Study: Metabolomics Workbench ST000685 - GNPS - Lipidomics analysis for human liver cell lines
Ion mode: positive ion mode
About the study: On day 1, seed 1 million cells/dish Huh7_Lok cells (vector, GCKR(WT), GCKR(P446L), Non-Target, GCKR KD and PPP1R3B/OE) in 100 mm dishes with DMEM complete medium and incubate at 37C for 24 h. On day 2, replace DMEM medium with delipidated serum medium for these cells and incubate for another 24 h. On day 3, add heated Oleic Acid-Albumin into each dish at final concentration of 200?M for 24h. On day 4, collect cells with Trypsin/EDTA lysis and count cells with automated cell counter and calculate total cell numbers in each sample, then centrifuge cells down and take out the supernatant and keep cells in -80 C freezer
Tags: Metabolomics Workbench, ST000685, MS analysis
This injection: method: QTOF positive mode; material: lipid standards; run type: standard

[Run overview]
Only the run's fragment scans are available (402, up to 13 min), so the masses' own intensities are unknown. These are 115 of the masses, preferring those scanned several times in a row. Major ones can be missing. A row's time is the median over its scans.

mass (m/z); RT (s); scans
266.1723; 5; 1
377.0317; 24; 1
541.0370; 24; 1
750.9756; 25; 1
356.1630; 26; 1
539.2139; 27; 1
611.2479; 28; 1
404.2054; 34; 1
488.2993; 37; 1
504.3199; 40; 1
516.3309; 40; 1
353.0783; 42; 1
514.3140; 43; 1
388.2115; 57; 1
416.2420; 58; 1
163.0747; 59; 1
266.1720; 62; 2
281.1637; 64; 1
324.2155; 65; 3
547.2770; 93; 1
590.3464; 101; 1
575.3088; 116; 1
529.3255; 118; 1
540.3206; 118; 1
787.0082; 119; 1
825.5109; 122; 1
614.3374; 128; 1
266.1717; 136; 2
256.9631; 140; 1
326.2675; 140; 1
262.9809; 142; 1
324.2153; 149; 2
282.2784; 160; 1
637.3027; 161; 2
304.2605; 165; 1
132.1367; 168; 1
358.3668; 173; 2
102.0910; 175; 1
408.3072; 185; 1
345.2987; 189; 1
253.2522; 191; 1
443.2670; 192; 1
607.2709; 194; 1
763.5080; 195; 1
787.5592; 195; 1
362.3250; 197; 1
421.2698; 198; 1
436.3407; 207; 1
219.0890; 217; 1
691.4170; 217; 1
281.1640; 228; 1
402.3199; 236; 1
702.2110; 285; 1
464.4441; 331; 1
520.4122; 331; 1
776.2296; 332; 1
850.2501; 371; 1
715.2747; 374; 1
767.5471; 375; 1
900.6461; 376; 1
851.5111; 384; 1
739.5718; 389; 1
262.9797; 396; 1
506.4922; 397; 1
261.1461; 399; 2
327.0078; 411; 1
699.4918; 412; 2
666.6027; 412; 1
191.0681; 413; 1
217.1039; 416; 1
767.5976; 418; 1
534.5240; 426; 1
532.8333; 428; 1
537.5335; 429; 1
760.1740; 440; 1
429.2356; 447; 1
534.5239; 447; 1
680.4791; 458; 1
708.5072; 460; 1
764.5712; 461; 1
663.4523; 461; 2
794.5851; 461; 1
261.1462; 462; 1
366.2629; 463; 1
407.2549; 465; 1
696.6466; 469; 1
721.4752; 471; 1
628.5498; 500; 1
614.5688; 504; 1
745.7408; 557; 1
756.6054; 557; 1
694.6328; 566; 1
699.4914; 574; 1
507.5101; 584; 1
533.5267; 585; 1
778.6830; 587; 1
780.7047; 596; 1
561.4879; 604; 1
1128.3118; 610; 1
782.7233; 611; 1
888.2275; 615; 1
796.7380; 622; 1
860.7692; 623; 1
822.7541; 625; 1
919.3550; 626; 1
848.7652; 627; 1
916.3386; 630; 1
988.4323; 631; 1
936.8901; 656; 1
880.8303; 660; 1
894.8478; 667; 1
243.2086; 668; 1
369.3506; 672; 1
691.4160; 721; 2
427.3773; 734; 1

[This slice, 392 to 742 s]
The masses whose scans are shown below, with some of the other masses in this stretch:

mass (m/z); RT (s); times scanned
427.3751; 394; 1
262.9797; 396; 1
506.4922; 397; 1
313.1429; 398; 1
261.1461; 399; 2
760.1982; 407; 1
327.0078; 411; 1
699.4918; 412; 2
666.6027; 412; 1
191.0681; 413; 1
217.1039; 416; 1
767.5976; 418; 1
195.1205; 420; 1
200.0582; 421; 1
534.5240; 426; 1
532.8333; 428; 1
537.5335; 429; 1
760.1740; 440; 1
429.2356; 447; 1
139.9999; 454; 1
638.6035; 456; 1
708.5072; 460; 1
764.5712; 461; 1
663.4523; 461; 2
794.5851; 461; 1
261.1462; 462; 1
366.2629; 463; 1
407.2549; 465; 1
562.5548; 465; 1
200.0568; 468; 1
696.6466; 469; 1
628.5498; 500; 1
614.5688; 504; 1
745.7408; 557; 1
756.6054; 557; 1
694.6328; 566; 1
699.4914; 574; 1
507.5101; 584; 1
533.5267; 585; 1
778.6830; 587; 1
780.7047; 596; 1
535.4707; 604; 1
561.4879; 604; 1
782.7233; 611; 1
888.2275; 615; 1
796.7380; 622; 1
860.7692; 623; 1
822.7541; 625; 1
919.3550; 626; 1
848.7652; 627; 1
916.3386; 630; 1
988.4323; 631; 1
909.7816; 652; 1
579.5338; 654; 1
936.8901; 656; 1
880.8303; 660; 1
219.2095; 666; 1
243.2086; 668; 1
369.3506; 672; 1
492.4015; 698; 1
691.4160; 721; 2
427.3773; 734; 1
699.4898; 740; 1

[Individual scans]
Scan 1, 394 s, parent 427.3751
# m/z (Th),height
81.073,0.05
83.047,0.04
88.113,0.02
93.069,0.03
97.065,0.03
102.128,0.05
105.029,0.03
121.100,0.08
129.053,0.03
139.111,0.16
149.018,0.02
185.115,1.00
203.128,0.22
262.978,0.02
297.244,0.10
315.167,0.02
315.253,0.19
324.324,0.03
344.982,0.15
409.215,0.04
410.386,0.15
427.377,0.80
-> Likely formula C26H50O4 ([M+H]+, ion C26H51O4+). Estimated probability 0.90. Class: Fatty Acyls. This scan alone may not settle the call.
Fragment ions:
m/z 427.377 C26H51O4+ precursor
m/z 315.253 C18H35O4+
m/z 185.115 C10H17O3+
m/z 139.111 C9H15O+
m/z 121.100 C9H13+
Chance of each structure for C26H50O4 [M+H]+:
bis (2ethylhexyl) sebacate, CCCCC(CC)COC(=O)CCCCCCCCC(=O)OCC(CC)CCCC 0.06
Dioctyl sebacate, CCCCCCCCOC(=O)CCCCCCCCC(=O)OCCCCCCCC 0.05
something else 0.89

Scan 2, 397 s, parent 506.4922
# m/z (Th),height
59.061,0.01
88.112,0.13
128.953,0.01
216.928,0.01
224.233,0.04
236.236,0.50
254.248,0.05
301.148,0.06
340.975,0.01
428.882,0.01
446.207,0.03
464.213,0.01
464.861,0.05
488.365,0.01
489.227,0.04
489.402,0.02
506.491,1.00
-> Tentatively the lipid Cer 33:1;O2 (C33H65NO3, [M+H-H2O]+). This scan alone may not settle the call. Estimated probability 0.53.
Fragment ions:
m/z 506.491 C33H64NO2+ precursor
m/z 254.248 C16H32NO+
m/z 236.236 C16H30N+
m/z 88.112 C5H14N+

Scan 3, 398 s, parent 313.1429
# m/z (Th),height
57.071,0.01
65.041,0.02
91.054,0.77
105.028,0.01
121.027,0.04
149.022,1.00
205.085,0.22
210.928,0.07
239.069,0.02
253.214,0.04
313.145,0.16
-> Likely Benzyl butyl phthalate, CCCCOC(=O)c1ccccc1C(=O)OCc1ccccc1 or a close isomer (C19H20O4, [M+H]+). Estimated probability 0.81. Class: Benzene and substituted derivatives.
Fragment ions:
m/z 313.145 C19H21O4+ precursor
m/z 205.085 C12H13O3+
m/z 149.022 C8H5O3+
m/z 91.054 C7H7+
Chance of each structure for C19H20O4 [M+H]+:
Benzyl butyl phthalate, CCCCOC(=O)c1ccccc1C(=O)OCc1ccccc1 0.45
something else 0.55

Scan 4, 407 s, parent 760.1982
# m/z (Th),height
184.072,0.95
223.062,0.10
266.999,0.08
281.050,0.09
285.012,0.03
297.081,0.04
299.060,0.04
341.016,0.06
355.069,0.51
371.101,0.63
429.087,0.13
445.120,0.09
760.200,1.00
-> Reads as siloxane background ion. Estimated probability 0.95.

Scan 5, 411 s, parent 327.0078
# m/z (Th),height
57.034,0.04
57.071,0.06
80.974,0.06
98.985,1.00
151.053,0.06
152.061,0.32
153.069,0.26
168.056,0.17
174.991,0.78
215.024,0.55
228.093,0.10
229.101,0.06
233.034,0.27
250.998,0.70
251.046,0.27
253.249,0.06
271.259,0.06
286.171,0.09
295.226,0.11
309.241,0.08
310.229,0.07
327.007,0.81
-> Ion formula probably C9H19Cl3O4P+. The call may need more than this one scan.

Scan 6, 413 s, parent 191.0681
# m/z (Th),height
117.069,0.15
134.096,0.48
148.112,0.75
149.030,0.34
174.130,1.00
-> Low-mass fragments fit 117.069 C9H9+. No formula scored well. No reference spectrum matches.

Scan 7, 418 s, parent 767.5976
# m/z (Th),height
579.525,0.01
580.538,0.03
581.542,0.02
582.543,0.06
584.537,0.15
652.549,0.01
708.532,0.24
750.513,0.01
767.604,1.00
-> Ion formula C42H85N2NaO6P+; adduct and structure open.

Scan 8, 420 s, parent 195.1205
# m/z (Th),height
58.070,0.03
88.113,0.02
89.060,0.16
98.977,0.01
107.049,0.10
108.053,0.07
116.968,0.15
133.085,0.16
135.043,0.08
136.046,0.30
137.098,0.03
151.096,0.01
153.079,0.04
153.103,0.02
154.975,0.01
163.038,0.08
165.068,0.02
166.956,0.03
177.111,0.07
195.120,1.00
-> Precursor loses H2O to 177.111, C3H9N to 136.046. No formula scored well. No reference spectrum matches.

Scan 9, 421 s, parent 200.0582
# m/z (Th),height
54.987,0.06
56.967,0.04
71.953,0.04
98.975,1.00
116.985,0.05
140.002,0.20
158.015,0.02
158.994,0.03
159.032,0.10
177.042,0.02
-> Likely calcium adduct ion: CaC7H14NO3+. Estimated probability 0.58.

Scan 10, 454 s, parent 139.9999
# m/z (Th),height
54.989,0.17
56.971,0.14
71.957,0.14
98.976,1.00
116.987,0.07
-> Reads as inorganic or metal-containing ion. Estimated probability 0.80.

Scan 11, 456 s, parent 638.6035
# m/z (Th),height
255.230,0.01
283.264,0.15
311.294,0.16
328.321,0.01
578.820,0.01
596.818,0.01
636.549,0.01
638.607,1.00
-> Ion formula probably C40H80NO4+. This scan alone may not settle the call. Estimated probability 0.63.
Fragment ions:
m/z 638.607 C40H80NO4+ precursor
m/z 328.321 C20H42NO2+
m/z 311.294 C20H39O2+

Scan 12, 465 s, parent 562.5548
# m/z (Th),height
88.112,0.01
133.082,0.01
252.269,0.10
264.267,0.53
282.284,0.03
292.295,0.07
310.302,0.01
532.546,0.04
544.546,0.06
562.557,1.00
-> Fragments are those of a ceramide. Mass fits Cer 18:1;O2/19:0, C37H73NO3, as [M+H-H2O]+. Double-bond positions are not determined.
Fragment ions:
m/z 562.557 C37H72NO2+ precursor
m/z 532.546 C36H70NO+
m/z 264.267 C18H34N+
m/z 252.269 C17H34N+

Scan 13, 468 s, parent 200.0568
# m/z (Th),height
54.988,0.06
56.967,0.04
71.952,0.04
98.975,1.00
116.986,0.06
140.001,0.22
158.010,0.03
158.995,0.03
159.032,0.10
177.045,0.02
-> Likely calcium adduct ion: CaC5H15NO3Na+. Estimated probability 0.61.

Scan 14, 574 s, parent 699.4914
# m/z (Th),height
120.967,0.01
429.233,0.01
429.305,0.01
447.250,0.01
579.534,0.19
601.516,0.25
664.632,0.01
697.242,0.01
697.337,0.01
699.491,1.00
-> Tentatively the lipid PA 34:0 (C37H73O8P, [M+Na]+). This ion alone may not settle the call. Estimated probability 0.52.
Fragment ions:
m/z 699.491 C37H73NaO8P+ precursor
m/z 601.516 C37H70NaO4+

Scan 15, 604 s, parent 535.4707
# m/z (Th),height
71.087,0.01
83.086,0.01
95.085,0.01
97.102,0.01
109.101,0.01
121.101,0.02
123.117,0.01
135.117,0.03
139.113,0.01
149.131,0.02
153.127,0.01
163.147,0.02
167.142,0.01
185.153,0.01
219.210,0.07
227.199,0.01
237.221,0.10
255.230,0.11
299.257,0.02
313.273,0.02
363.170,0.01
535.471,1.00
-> Ion formula probably C34H63O4+. Estimated probability 0.54.
Fragment ions:
m/z 535.471 C34H63O4+ precursor
m/z 313.273 C19H37O3+
m/z 299.257 C18H35O3+
m/z 255.230 C16H31O2+
m/z 237.221 C16H29O+
m/z 227.199 C14H27O2+
m/z 219.210 C16H27+
m/z 185.153 C11H21O2+
m/z 167.142 C11H19O+
m/z 163.147 C12H19+
m/z 153.127 C10H17O+
m/z 135.117 C10H15+
m/z 123.117 C9H15+
m/z 121.101 C9H13+
m/z 109.101 C8H13+
m/z 95.085 C7H11+
m/z 83.086 C6H11+

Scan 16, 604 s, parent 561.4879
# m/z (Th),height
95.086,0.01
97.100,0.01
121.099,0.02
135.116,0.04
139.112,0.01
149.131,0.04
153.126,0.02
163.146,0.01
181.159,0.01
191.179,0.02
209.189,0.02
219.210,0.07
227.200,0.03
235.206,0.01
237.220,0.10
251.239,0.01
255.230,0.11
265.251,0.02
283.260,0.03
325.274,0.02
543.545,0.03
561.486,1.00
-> Ion formula probably C36H65O4+.
Fragment ions:
m/z 561.486 C36H65O4+ precursor
m/z 283.260 C18H35O2+
m/z 265.251 C18H33O+
m/z 255.230 C16H31O2+
m/z 237.220 C16H29O+
m/z 235.206 C16H27O+
m/z 227.200 C14H27O2+
m/z 219.210 C16H27+
m/z 209.189 C14H25O+
m/z 191.179 C14H23+
m/z 181.159 C12H21O+
m/z 163.146 C12H19+
m/z 153.126 C10H17O+
m/z 149.131 C11H17+
m/z 139.112 C9H15O+
m/z 135.116 C10H15+
m/z 97.100 C7H13+
m/z 95.086 C7H11+

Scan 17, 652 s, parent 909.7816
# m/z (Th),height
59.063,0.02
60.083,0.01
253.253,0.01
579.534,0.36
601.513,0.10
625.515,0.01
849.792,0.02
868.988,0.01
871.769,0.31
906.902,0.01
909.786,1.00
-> Ion formula probably C57H106NaO6+.
Fragment ions:
m/z 909.786 C57H106NaO6+ precursor
m/z 849.792 C54H105O6+
m/z 579.534 C37H71O4+

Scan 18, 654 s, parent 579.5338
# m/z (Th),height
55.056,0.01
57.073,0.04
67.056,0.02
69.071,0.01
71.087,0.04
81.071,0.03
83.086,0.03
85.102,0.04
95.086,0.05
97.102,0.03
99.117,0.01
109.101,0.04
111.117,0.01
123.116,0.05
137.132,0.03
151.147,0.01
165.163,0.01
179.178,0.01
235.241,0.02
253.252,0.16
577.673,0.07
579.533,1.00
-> Ion formula probably C37H71O4+.
Fragment ions:
m/z 579.533 C37H71O4+ precursor
m/z 253.252 C17H33O+
m/z 235.241 C17H31+
m/z 179.178 C13H23+
m/z 165.163 C12H21+
m/z 151.147 C11H19+
m/z 137.132 C10H17+
m/z 123.116 C9H15+
m/z 111.117 C8H15+
m/z 109.101 C8H13+
m/z 99.117 C7H15+
m/z 97.102 C7H13+

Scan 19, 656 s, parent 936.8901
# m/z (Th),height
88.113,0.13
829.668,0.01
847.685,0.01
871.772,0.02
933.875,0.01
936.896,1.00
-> Ion formula probably C59H118NO6+. Estimated probability 0.82. Class: Glycerolipids. This scan alone may not settle the call.

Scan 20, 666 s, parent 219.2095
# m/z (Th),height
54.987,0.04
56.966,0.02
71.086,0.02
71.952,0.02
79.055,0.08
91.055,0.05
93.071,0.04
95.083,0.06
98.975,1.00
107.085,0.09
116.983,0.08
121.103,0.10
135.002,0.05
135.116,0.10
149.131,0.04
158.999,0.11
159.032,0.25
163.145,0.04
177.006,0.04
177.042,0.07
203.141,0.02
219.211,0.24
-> Ion formula probably C16H27+. The call may need more than this one scan. Much of the strong signal is not assigned to this ion.

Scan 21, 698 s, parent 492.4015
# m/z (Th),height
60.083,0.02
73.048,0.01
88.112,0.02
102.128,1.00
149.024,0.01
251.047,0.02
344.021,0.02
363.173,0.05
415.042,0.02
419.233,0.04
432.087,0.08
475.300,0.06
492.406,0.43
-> Low-mass fragments fit 102.128 C6H16N+. Tentative formulas, best first: C30H54NO4+ 0.19. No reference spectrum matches.

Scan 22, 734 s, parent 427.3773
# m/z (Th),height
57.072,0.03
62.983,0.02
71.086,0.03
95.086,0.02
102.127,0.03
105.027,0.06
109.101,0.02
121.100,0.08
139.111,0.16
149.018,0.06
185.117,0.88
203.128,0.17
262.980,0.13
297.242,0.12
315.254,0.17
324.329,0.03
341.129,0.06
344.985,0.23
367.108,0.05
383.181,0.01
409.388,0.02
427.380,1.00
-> Tentative formulas, best first: C26H51O4+ 0.82. Top candidate: [M+H]+ of C26H50O4. If C26H51O4+: peaks explained: 315.254 C18H35O4+, 297.242 C18H33O3+, 203.128 C10H19O4+, 185.117 C10H17O3+, 139.111 C9H15O+, 121.100 C9H13+. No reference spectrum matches.

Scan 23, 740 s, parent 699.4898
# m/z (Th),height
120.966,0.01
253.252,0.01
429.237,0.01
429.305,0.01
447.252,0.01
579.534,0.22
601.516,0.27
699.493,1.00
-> Likely formula C37H73O8P ([M+Na]+, ion C37H73NaO8P+). Estimated probability 0.80. Class: Glycerophospholipids.
Fragment ions:
m/z 699.493 C37H73NaO8P+ precursor
m/z 601.516 C37H70NaO4+

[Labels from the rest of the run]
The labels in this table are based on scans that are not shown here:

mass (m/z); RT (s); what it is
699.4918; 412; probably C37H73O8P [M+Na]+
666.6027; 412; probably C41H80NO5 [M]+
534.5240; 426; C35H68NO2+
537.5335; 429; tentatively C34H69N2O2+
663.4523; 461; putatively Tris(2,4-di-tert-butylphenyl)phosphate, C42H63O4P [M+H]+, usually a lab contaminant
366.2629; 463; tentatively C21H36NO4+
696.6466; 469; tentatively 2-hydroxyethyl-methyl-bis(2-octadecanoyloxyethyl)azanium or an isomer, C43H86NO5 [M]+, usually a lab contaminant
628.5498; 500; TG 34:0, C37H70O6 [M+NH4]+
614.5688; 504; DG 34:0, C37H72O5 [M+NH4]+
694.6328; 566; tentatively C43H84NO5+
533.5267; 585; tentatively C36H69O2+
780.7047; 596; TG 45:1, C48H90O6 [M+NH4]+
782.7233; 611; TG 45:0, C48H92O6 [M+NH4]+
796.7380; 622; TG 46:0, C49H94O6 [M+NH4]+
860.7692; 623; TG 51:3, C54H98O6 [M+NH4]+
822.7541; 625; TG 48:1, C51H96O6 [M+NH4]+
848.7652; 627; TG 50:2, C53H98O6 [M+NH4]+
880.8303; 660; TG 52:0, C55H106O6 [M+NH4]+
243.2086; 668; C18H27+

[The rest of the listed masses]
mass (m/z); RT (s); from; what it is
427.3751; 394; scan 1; probably C26H50O4 [M+H]+
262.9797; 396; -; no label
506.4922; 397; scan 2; tentatively Cer 33:1;O2, C33H65NO3 [M+H-H2O]+
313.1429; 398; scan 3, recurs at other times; likely Benzyl butyl phthalate or an isomer, C19H20O4 [M+H]+, usually a lab contaminant (perhaps background, or a peak's tail)
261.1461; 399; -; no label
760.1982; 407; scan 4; probably a siloxane background ion
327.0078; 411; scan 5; tentatively C9H19Cl3O4P+
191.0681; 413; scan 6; no label
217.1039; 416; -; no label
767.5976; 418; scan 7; probably C42H85N2NaO6P+
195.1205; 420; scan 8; no label
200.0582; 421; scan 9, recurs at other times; probably a calcium adduct ion (perhaps background, or a peak's tail)
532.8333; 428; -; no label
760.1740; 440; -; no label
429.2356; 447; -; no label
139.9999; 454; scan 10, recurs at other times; probably an inorganic or metal-containing ion (perhaps background, or a peak's tail)
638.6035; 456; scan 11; tentatively C40H80NO4+
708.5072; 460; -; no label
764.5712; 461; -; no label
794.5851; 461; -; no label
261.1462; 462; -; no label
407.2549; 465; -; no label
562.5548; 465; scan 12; Cer 18:1;O2/19:0, C37H73NO3 [M+H-H2O]+
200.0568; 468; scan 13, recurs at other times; probably a calcium adduct ion (perhaps background, or a peak's tail)
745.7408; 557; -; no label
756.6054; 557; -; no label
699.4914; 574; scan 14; tentatively PA 34:0, C37H73O8P [M+Na]+
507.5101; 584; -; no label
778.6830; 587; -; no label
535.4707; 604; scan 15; tentatively C34H63O4+
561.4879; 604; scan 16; tentatively C36H65O4+
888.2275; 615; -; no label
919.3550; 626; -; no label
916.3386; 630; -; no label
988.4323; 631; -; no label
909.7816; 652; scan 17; tentatively C57H106NaO6+
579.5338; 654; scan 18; tentatively C37H71O4+
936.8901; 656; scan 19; tentatively C59H118NO6+
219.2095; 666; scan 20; tentatively C16H27+ (the spectrum may be mixed)
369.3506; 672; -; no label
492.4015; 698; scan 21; no label
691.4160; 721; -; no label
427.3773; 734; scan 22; no label
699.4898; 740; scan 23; probably C37H73O8P [M+Na]+